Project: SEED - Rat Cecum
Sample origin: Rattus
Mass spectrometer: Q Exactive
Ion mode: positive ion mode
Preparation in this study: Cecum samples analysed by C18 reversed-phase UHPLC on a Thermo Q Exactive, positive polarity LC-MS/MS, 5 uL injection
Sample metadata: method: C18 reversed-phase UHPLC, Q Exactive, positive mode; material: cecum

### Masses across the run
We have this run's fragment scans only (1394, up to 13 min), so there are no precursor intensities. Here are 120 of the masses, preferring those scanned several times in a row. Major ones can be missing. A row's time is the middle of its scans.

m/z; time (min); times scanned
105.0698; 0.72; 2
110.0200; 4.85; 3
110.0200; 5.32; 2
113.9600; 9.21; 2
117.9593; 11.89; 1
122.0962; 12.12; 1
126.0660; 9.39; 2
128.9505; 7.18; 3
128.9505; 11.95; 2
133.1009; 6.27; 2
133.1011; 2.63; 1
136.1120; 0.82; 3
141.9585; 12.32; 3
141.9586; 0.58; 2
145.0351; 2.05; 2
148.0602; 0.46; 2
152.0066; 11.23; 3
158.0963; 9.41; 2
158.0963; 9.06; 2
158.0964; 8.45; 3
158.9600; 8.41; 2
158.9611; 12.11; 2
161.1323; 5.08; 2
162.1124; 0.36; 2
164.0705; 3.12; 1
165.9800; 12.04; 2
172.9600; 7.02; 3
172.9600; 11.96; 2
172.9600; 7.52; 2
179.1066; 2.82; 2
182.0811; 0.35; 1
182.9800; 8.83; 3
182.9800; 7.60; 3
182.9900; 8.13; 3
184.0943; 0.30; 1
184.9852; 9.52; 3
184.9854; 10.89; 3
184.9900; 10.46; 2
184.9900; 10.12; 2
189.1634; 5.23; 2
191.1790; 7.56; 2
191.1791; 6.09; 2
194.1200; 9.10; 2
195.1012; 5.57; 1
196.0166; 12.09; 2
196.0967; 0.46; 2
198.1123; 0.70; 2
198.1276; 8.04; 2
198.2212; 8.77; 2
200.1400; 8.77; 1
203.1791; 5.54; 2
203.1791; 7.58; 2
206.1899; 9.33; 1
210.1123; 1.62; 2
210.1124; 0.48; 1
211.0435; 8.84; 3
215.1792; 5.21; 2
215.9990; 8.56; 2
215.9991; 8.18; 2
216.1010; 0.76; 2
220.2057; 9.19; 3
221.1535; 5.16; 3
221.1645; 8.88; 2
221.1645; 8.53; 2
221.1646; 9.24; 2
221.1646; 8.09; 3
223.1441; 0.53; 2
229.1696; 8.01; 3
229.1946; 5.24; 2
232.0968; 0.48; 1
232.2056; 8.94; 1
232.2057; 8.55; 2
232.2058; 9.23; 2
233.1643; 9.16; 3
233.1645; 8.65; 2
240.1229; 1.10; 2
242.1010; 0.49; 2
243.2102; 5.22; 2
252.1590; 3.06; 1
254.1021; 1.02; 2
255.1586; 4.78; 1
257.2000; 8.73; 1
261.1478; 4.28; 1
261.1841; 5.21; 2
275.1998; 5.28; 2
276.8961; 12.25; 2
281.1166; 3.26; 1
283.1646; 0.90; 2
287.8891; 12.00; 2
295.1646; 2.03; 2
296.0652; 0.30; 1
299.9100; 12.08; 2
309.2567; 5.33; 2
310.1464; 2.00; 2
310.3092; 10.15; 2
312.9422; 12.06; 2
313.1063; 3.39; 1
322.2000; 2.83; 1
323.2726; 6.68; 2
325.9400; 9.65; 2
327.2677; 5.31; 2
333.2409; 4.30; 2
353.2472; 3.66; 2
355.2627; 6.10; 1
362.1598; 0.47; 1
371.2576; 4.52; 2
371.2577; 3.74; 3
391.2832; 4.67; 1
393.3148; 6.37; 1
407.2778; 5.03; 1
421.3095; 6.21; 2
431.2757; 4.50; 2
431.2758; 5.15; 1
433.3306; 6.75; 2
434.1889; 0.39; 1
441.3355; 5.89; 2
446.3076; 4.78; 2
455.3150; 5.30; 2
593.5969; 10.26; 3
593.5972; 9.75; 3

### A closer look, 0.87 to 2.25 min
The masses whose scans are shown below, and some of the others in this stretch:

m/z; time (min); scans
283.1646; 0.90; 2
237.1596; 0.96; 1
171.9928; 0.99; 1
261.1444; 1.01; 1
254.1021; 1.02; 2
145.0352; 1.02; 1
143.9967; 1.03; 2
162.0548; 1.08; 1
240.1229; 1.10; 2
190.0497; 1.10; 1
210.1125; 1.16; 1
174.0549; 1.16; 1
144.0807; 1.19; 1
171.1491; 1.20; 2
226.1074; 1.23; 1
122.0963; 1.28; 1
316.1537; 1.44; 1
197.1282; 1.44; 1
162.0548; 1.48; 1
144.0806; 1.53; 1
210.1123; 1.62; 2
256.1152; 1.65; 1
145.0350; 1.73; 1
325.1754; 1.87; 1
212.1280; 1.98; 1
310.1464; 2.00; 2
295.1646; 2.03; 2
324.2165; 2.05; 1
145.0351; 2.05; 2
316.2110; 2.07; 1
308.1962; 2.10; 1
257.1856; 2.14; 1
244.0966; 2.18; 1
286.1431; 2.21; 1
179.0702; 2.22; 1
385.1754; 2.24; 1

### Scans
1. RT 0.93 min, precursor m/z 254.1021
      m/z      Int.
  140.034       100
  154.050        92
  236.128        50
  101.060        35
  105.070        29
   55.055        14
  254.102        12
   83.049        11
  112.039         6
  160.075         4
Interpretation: C12H16NO5+; most likely C12H15NO5 as [M+H]+. No structure assigned.
Peaks: 55.055 C4H7+ (loss of C8H9NO5) | 83.049 C5H7O+ (loss of C7H9NO4) | 101.060 C5H9O2+ (loss of C7H7NO3) | 105.070 C8H9+ (loss of C4H7NO5) | 112.039 C5H6NO2+ (loss of C7H10O3) | 140.034 C6H6NO3+ (loss of C6H10O2) | 154.050 C7H8NO3+ (loss of C5H8O2) | 160.075 C10H10NO+ (loss of C2H6O4) | 254.102 precursor

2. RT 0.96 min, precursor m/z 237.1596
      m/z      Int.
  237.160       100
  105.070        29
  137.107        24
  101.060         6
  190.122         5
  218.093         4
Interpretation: Ion formula C13H21N2O2+; adduct and structure open. This scan alone may not settle the call.
Peaks: 101.060 C5H9O2+ (loss of C8H12N2) | 105.070 C8H9+ (loss of C5H12N2O2) | 137.107 C8H13N2+ (loss of C5H8O2) | 190.122 C12H16NO+ (loss of CH5NO) | 237.160 precursor

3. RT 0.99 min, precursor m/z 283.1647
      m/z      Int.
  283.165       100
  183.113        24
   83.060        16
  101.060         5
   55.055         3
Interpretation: Ion formula probably C14H23N2O4+.
Chance of each structure for C14H23N2O4 [M]+: Cc1n(CCCCC(=O)O)cc[n+]1CCCCC(=O)O (in silico) 0.16 | none of these 0.84
Peaks: 55.055 C4H7+ | 83.060 C4H7N2+ | 101.060 C5H9O2+ (loss of C9H14N2O2) | 183.113 C9H15N2O2+ (loss of C5H8O2) | 283.165 precursor

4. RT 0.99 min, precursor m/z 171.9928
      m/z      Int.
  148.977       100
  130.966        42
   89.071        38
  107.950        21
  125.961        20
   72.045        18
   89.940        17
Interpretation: Reads as inorganic or metal-containing ion.

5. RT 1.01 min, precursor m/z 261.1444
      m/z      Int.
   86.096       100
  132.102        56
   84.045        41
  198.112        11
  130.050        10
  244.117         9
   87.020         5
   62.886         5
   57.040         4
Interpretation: Level 2: gamma-Glutamylleucine | C11H20N2O5 | [M+H]+ | O=C(CCC(N)C(=O)O)NC(CC(C)C)C(=O)O Regioisomers cannot be ruled out by MS2.
Peaks: 84.045 C4H6NO+ (loss of C7H15NO4) | 86.096 C5H12N+ (loss of C6H9NO5) | 130.050 C5H8NO3+ (loss of C6H13NO2) | 132.102 C6H14NO2+ (loss of C5H7NO3) | 198.112 C10H16NO3+ (loss of CH5NO2) | 244.117 C11H18NO5+ (loss of NH3)

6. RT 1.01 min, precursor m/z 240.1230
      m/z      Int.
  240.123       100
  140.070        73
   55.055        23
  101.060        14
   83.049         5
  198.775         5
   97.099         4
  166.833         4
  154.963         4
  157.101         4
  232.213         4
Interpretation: Ion formula C12H18NO4+; adduct and structure open.
Chance of each structure for C12H17NO4 [M+H]+: CCc1c(O)c(=O)ccn1CCCCC(=O)O (in silico) 0.17 | none of these 0.83
Peaks: 55.055 C4H7+ (loss of C8H11NO4) | 83.049 C5H7O+ (loss of C7H11NO3) | 101.060 C5H9O2+ (loss of C7H9NO2) | 140.070 C7H10NO2+ (loss of C5H8O2) | 240.123 precursor

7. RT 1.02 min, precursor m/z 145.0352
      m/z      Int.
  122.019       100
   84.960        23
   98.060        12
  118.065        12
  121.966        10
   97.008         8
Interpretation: Formula: undetermined. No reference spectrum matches.

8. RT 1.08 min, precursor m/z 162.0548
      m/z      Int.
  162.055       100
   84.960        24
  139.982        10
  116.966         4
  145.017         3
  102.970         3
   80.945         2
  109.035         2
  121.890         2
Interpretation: Reads as metal adduct ion.

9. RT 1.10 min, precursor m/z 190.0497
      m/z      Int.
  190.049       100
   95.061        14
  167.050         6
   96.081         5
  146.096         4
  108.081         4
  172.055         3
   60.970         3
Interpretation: Ion formula C10H8NO3+; adduct and structure open. This scan alone may not settle the call.

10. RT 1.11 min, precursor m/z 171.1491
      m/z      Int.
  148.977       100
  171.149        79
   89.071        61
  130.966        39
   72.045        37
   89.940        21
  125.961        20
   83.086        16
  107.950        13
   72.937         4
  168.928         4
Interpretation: Ion formula probably C9H19N2O+.

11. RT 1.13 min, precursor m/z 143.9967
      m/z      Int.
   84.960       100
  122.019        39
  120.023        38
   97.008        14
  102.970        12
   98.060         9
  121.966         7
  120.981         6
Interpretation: Reads as inorganic or metal-containing ion. This scan alone may not settle the call.

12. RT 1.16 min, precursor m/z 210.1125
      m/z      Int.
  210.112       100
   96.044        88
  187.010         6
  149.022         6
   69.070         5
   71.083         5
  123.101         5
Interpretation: C11H16NO3+; most likely C11H15NO3 as [M+H]+. No structure assigned.
Peaks: 69.070 C5H9+ (loss of C6H7NO3) | 96.044 C5H6NO+ (loss of C6H10O2) | 210.112 precursor

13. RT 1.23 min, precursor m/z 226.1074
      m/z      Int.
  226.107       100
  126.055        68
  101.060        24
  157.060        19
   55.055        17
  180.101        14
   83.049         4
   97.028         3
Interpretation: Ion formula probably C11H16NO4+.
Chance of each structure for C11H15NO4 [M+H]+: 5-(3-hydroxy-2-methyl-4-oxo-1-pyridinyl)pentanoic acid, Cc1c(O)c(=O)ccn1CCCCC(=O)O 0.35 | none of these 0.65
Peaks: 55.055 C4H7+ (loss of C7H9NO4) | 83.049 C5H7O+ (loss of C6H9NO3) | 97.028 C5H5O2+ (loss of C6H11NO2) | 101.060 C5H9O2+ (loss of C6H7NO2) | 126.055 C6H8NO2+ (loss of C5H8O2) | 180.101 C10H14NO2+ (loss of CH2O2) | 226.107 precursor

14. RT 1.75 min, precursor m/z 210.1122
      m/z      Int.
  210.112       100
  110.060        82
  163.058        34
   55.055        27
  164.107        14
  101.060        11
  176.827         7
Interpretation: Ion formula C11H16NO3+; adduct and structure open.
Peaks: 55.055 C4H7+ (loss of C7H9NO3) | 101.060 C5H9O2+ (loss of C6H7NO) | 110.060 C6H8NO+ (loss of C5H8O2) | 164.107 C10H14NO+ (loss of CH2O2) | 210.112 precursor

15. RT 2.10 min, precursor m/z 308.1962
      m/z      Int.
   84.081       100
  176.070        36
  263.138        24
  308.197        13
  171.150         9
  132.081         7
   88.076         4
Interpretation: Ion formula C16H26N3O3+; adduct and structure open.
Peaks: 84.081 C5H10N+ | 88.076 C4H10NO+ | 132.081 C9H10N+ (loss of C7H16N2O3) | 171.150 C9H19N2O+ (loss of C7H7NO2) | 176.070 C10H10NO2+ (loss of C6H16N2O) | 263.138 C14H19N2O3+ (loss of C2H7N) | 308.197 precursor

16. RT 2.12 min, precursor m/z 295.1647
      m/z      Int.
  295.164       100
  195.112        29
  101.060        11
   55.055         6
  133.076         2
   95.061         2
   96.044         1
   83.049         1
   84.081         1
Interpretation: Ion formula C15H23N2O4+; adduct and structure open.
Peaks: 55.055 C4H7+ | 83.049 C5H7O+ | 84.081 C5H10N+ | 95.061 C5H7N2+ | 96.044 C5H6NO+ (loss of C10H17NO3) | 101.060 C5H9O2+ (loss of C10H14N2O2) | 133.076 C8H9N2+ (loss of C7H14O4) | 195.112 C10H15N2O2+ (loss of C5H8O2) | 295.164 precursor

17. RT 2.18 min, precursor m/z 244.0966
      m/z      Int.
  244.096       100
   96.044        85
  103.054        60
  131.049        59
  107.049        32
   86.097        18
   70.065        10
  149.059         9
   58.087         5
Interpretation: Ion formula C14H14NO3+; adduct and structure open.
Peaks: 70.065 C4H8N+ (loss of C10H6O3) | 96.044 C5H6NO+ (loss of C9H8O2) | 103.054 C8H7+ (loss of C6H7NO3) | 107.049 C7H7O+ (loss of C7H7NO2) | 131.049 C9H7O+ (loss of C5H7NO2) | 149.059 C9H9O2+ (loss of C5H5NO) | 244.096 precursor

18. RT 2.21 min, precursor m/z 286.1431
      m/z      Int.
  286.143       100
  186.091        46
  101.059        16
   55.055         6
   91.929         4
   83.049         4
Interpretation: Ion formula C17H20NO3+; adduct and structure open.
Peaks: 55.055 C4H7+ | 83.049 C5H7O+ | 101.059 C5H9O2+ (loss of C12H11NO) | 186.091 C12H12NO+ (loss of C5H8O2) | 286.143 precursor

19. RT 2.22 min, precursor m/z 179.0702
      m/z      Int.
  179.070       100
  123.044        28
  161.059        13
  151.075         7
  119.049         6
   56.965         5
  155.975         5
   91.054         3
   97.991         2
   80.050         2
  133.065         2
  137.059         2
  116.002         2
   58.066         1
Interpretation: C10H11O3+; most likely C10H10O3 as [M+H]+. No structure assigned.
Chance of each structure for C10H10O3 [M+H]+: 5,6-dihydroxy-2-methyl-2,3-dihydroinden-1-one, CC1Cc2cc(O)c(O)cc2C1=O 0.18 | 3-(3,4-dihydroxyphenyl)-2-methylprop-2-enal, CC(C=O)=Cc1ccc(O)c(O)c1 0.04 | 6,7-dihydroxy-3,4-dihydro-2H-naphthalen-1-one, O=C1CCCc2cc(O)c(O)cc21 0.03 | none of these 0.75
Peaks: 91.054 C7H7+ (loss of C3H4O3) | 119.049 C8H7O+ (loss of C2H4O2) | 123.044 C7H7O2+ (loss of C3H4O) | 133.065 C9H9O+ (loss of CH2O2) | 137.059 C8H9O2+ (loss of C2H2O) | 151.075 C9H11O2+ (loss of CO) | 161.059 C10H9O2+ (loss of H2O) | 179.070 precursor

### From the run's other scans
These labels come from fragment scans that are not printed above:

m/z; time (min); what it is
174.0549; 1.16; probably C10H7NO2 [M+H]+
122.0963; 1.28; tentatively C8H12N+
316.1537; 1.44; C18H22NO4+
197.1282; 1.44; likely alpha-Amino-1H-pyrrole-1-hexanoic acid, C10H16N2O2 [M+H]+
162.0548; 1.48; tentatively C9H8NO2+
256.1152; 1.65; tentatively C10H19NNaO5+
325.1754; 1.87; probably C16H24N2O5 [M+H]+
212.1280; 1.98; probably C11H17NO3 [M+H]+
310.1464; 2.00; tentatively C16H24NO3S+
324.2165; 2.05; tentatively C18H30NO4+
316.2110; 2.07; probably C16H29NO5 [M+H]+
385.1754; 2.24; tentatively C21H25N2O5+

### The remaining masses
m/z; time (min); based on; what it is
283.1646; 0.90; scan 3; tentatively C14H23N2O4+
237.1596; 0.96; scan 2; probably C13H21N2O2+
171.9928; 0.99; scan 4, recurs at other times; probably an inorganic or metal-containing ion (perhaps background, or a peak's tail)
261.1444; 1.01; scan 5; putatively gamma-Glutamylleucine or an isomer, C11H20N2O5 [M+H]+
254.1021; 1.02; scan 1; probably C12H15NO5 [M+H]+
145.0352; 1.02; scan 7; not assigned
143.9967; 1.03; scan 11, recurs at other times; probably an inorganic or metal-containing ion (perhaps background, or a peak's tail)
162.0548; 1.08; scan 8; probably a metal adduct ion
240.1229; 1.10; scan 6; C12H18NO4+
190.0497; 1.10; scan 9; probably C10H8NO3+
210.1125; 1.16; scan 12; probably C11H15NO3 [M+H]+
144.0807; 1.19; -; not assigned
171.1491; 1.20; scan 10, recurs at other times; tentatively C9H19N2O+ (perhaps background, or a peak's tail)
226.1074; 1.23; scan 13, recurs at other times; tentatively C11H16NO4+ (perhaps background, or a peak's tail)
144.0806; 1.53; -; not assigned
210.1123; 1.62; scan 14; C11H16NO3+
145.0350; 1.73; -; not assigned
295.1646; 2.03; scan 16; C15H23N2O4+
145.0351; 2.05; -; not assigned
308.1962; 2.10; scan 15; C16H26N3O3+
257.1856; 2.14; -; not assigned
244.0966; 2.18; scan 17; C14H14NO3+
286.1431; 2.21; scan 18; C17H20NO3+
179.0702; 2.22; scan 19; probably C10H10O3 [M+H]+